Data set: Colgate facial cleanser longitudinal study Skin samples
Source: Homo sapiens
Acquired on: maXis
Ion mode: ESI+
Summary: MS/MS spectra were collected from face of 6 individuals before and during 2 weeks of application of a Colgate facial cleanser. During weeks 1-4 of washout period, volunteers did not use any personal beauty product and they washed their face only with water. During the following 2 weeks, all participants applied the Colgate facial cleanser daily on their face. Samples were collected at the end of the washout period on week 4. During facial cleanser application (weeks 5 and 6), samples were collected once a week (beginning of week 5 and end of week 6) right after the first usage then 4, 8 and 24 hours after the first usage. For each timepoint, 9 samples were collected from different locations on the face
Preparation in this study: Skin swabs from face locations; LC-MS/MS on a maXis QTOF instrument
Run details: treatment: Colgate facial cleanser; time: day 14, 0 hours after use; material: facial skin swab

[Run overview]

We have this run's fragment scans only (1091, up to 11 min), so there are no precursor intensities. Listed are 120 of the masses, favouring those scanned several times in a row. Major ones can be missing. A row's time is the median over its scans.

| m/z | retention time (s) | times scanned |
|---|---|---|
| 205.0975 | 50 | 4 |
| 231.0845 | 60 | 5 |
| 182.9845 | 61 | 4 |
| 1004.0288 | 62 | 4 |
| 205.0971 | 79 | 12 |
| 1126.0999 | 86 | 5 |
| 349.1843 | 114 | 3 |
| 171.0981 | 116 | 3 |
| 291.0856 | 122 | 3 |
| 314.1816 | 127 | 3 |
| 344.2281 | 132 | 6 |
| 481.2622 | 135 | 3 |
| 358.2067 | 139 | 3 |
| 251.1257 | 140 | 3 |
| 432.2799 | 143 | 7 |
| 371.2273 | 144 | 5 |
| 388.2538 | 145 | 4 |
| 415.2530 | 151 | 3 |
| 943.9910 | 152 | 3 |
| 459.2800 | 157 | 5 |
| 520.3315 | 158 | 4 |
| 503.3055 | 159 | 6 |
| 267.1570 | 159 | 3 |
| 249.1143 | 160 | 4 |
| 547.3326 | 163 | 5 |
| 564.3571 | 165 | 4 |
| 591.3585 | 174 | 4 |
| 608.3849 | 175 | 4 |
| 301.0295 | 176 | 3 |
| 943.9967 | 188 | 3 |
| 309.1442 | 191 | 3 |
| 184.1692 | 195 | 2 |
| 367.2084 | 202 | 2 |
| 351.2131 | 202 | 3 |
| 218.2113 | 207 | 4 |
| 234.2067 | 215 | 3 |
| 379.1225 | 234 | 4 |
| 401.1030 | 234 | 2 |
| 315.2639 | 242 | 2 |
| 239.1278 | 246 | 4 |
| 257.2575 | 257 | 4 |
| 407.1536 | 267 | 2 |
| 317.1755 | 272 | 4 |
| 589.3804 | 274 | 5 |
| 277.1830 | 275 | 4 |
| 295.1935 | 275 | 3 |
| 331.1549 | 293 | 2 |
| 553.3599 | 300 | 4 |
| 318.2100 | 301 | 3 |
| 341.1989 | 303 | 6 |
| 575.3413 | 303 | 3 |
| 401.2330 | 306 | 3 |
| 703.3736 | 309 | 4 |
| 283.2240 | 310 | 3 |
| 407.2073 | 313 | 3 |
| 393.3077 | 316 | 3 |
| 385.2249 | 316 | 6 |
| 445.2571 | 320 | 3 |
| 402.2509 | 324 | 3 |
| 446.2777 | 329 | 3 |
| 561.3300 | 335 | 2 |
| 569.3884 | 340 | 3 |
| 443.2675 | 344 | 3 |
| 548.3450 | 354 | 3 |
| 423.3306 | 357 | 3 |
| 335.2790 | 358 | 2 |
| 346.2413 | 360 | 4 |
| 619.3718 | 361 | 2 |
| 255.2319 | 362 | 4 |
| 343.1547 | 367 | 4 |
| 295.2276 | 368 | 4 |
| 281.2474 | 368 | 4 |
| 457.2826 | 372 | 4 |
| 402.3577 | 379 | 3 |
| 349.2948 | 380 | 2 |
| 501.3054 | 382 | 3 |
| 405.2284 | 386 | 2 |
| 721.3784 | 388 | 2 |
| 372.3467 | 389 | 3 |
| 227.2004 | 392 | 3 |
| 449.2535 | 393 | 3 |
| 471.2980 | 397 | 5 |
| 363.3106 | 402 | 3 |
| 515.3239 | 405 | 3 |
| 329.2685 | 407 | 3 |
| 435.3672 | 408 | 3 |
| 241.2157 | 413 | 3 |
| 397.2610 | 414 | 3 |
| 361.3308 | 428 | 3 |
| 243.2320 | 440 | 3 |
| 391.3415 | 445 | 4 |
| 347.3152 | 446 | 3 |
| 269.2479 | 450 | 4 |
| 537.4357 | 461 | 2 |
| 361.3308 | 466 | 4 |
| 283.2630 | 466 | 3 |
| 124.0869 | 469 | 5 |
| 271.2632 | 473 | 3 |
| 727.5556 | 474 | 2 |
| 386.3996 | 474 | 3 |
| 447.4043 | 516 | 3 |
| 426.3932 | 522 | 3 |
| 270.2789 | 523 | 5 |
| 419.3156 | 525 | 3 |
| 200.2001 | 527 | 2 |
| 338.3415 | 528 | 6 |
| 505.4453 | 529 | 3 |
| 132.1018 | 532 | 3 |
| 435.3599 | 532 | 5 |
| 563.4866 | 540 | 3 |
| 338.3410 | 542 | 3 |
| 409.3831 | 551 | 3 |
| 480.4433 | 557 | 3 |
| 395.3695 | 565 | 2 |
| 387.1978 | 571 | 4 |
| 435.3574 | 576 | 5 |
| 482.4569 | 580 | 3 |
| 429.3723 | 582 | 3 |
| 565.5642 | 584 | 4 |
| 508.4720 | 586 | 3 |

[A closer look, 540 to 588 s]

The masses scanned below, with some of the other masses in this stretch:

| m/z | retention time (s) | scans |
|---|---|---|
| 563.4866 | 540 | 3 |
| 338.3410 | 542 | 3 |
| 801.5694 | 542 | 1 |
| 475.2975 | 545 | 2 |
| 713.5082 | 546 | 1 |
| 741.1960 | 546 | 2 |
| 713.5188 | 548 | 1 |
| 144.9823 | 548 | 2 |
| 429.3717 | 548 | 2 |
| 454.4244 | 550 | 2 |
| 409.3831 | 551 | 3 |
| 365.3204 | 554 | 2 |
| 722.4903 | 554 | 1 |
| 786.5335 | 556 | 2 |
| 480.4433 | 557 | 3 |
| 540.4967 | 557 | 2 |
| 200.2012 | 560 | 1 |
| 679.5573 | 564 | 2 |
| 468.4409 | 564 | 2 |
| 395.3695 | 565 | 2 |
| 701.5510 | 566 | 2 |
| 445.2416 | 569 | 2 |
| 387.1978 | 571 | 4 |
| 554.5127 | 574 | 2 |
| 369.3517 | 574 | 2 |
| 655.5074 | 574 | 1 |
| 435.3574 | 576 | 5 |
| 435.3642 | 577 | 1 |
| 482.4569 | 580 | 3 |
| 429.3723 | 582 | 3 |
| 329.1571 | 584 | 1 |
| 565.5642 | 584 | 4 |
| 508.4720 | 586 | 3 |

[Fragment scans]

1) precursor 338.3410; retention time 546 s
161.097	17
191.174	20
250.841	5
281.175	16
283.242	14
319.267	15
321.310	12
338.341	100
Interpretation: Ion formula probably C22H44NO+. A better scan would help confirm this.

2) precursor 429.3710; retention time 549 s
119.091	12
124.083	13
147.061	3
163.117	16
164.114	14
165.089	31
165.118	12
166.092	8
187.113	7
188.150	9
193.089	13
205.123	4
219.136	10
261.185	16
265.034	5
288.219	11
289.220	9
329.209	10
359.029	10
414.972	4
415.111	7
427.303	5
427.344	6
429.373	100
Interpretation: Ion formula probably C29H49O2+. Some main peaks are unassigned, so the spectrum may be mixed.

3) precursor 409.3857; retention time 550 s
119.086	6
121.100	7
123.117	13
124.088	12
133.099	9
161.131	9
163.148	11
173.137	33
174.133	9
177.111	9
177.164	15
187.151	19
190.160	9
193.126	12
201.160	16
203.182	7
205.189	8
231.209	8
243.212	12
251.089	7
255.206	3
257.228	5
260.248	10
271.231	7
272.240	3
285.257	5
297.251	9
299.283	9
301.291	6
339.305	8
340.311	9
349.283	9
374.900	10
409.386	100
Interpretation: Ion formula probably C30H49+. A better scan would help confirm this.

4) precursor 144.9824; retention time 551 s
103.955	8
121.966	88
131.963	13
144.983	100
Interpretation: Ion formula probably C5H2N2NaS+. A better scan would help confirm this. Some main peaks are unassigned, so the spectrum may be mixed.

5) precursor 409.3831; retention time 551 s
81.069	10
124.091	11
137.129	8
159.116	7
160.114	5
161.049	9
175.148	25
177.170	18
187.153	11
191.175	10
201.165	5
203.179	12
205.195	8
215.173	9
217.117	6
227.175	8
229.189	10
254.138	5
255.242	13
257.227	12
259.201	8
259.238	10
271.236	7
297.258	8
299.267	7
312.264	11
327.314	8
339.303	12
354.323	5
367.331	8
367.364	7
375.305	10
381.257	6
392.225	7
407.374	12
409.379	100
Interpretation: Ion formula probably C30H49+. A better scan would help confirm this.

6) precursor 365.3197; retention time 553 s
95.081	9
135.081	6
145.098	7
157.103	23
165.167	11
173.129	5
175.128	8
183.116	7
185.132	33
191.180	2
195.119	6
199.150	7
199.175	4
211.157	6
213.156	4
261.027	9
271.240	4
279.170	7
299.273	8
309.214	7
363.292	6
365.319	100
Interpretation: Ion formula probably C27H41+. A better scan would help confirm this.

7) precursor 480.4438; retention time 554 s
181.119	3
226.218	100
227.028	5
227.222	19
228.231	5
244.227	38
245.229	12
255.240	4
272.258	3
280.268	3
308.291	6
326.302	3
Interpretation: Ion formula probably C30H58NO3+. A better scan would help confirm this.
Peak formulas, by exact mass:
  226.218 C14H28NO+
  228.231 C14H30NO+
  244.227 C14H30NO2+

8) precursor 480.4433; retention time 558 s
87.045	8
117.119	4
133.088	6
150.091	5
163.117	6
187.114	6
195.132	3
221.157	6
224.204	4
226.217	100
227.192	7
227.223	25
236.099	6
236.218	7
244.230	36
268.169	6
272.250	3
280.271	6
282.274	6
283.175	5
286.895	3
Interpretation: Ion formula probably C30H58NO3+. A better scan would help confirm this.
Peak formulas, by exact mass:
  87.045 C4H7O2+
  150.091 C9H12NO+
  226.217 C14H28NO+

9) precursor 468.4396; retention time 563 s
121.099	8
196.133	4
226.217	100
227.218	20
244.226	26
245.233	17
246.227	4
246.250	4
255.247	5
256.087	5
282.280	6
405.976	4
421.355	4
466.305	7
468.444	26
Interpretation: Ion C29H58NO3+, likely [M+H]+ of C29H57NO3; structure open.
Candidates for C29H57NO3 [M+H]+, with the chance of each:
  0.08 CCCCCCCCCCCCCCC(=O)OCCNC(=O)CCCCCCCCCCC (in silico)
  0.07 CCCCCCCCCCCCCCC(=O)NCCCCCCCCCCCCCC(=O)O (in silico)
  0.85 other
Peak formulas, by exact mass:
  226.217 C14H28NO+
  244.226 C14H30NO2+
  282.280 C18H36NO+
  468.444 C29H58NO3+ precursor

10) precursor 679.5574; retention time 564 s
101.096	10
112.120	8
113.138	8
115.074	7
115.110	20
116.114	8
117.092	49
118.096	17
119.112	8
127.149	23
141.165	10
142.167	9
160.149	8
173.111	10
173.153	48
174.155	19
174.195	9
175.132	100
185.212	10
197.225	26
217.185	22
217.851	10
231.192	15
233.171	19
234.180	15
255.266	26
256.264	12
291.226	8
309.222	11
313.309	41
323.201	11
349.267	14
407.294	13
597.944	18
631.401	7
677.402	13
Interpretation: Small ions: 174.195 C9H24N3+, 127.149 C9H19+, 117.092 C6H13O2+. No confident formula. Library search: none.

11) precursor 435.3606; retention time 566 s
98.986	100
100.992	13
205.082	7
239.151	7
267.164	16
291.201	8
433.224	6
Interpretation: The ion is C24H52O4P+. A better scan would help confirm this.

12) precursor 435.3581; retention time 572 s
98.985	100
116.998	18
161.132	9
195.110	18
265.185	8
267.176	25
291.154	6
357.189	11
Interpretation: The ion is C24H52O4P+. Likely class: Organic phosphoric acids and derivatives. A better scan would help confirm this.
Candidates for C24H51O4P [M+H]+, with the chance of each:
  0.27 Tris(2-ethylhexyl)phosphate, CCCCC(CC)COP(=O)(OCC(CC)CCCC)OCC(CC)CCCC
  0.05 didodecyl hydrogen phosphate, CCCCCCCCCCCCOP(=O)(O)OCCCCCCCCCCCC
  0.03 trioctyl phosphate, CCCCCCCCOP(=O)(OCCCCCCCC)OCCCCCCCC
  0.65 other
Peak formulas, by exact mass:
  98.985 H4O4P+
  161.132 C12H17+

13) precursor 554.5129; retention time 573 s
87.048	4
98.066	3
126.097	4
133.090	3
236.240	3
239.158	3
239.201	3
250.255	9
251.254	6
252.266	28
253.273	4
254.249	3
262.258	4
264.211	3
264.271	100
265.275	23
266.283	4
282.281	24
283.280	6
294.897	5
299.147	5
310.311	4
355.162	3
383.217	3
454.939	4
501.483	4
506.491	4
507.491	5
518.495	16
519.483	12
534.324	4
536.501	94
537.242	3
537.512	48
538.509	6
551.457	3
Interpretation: The ion is C34H68NO4+. A better scan would help confirm this.
Peak formulas, by exact mass:
  266.283 C18H36N+
  282.281 C18H36NO+
  310.311 C20H40NO+
  506.491 C33H64NO2+ (CH4O2 lost)
  518.495 C34H64NO2+ (2 H2O lost)
  536.501 C34H66NO3+ (H2O lost)

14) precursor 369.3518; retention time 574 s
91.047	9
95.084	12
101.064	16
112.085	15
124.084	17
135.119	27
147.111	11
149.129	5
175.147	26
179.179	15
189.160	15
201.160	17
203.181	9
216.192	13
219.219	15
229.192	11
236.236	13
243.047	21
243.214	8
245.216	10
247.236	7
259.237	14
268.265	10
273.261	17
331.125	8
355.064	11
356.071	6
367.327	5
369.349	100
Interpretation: The ion is C27H45+. A better scan would help confirm this. Some main peaks are unassigned, so the spectrum may be mixed.

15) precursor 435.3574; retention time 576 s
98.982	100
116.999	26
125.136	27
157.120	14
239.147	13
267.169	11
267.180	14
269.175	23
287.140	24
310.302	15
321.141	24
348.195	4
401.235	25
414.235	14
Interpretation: Ion formula probably C24H52O4P+. Some main peaks are unassigned, so the spectrum may be mixed.

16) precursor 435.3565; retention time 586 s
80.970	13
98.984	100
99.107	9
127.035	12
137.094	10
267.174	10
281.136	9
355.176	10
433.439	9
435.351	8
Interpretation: Tentatively Tris(2-ethylhexyl)phosphate, CCCCC(CC)COP(=O)(OCC(CC)CCCC)OCC(CC)CCCC (C24H51O4P, [M+H]+).
Candidates for C24H51O4P [M+H]+, with the chance of each:
  0.61 Tris(2-ethylhexyl)phosphate, CCCCC(CC)COP(=O)(OCC(CC)CCCC)OCC(CC)CCCC
  0.39 other
Peak formulas, by exact mass:
  98.984 H4O4P+
  267.174 C12H28O4P+

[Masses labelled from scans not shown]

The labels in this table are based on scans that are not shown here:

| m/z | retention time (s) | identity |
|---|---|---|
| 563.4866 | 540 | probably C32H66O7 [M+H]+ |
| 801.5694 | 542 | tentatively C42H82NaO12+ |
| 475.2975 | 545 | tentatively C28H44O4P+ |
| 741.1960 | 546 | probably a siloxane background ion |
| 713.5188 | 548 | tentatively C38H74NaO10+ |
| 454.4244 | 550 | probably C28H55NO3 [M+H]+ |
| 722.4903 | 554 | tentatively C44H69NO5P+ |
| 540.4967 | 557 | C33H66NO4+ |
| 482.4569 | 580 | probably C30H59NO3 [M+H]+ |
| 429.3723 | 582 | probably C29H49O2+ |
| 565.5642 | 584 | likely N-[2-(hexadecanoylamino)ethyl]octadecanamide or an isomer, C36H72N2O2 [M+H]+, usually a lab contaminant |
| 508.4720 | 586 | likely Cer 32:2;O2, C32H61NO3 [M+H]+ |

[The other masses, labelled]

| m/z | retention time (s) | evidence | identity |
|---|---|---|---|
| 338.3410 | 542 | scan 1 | tentatively C22H44NO+ |
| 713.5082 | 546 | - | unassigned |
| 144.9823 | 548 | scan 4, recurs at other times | tentatively C5H2N2NaS+ (the spectrum may be mixed) (perhaps background, or a peak's tail) |
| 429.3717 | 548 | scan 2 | tentatively C29H49O2+ (the spectrum may be mixed) |
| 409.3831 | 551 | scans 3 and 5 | tentatively C30H49+ |
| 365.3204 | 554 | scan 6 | tentatively C27H41+ |
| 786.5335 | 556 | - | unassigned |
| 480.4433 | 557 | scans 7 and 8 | tentatively C30H58NO3+ |
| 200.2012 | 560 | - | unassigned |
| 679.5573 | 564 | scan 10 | unassigned |
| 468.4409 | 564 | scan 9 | probably C29H57NO3 [M+H]+ |
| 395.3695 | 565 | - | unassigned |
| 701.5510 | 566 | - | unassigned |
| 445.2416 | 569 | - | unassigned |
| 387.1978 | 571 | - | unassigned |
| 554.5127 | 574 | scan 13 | probably C34H68NO4+ |
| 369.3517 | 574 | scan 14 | probably C27H45+ (the spectrum may be mixed) |
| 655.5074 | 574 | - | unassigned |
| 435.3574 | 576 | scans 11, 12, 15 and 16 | tentatively Tris(2-ethylhexyl)phosphate, C24H51O4P [M+H]+, usually a lab contaminant |
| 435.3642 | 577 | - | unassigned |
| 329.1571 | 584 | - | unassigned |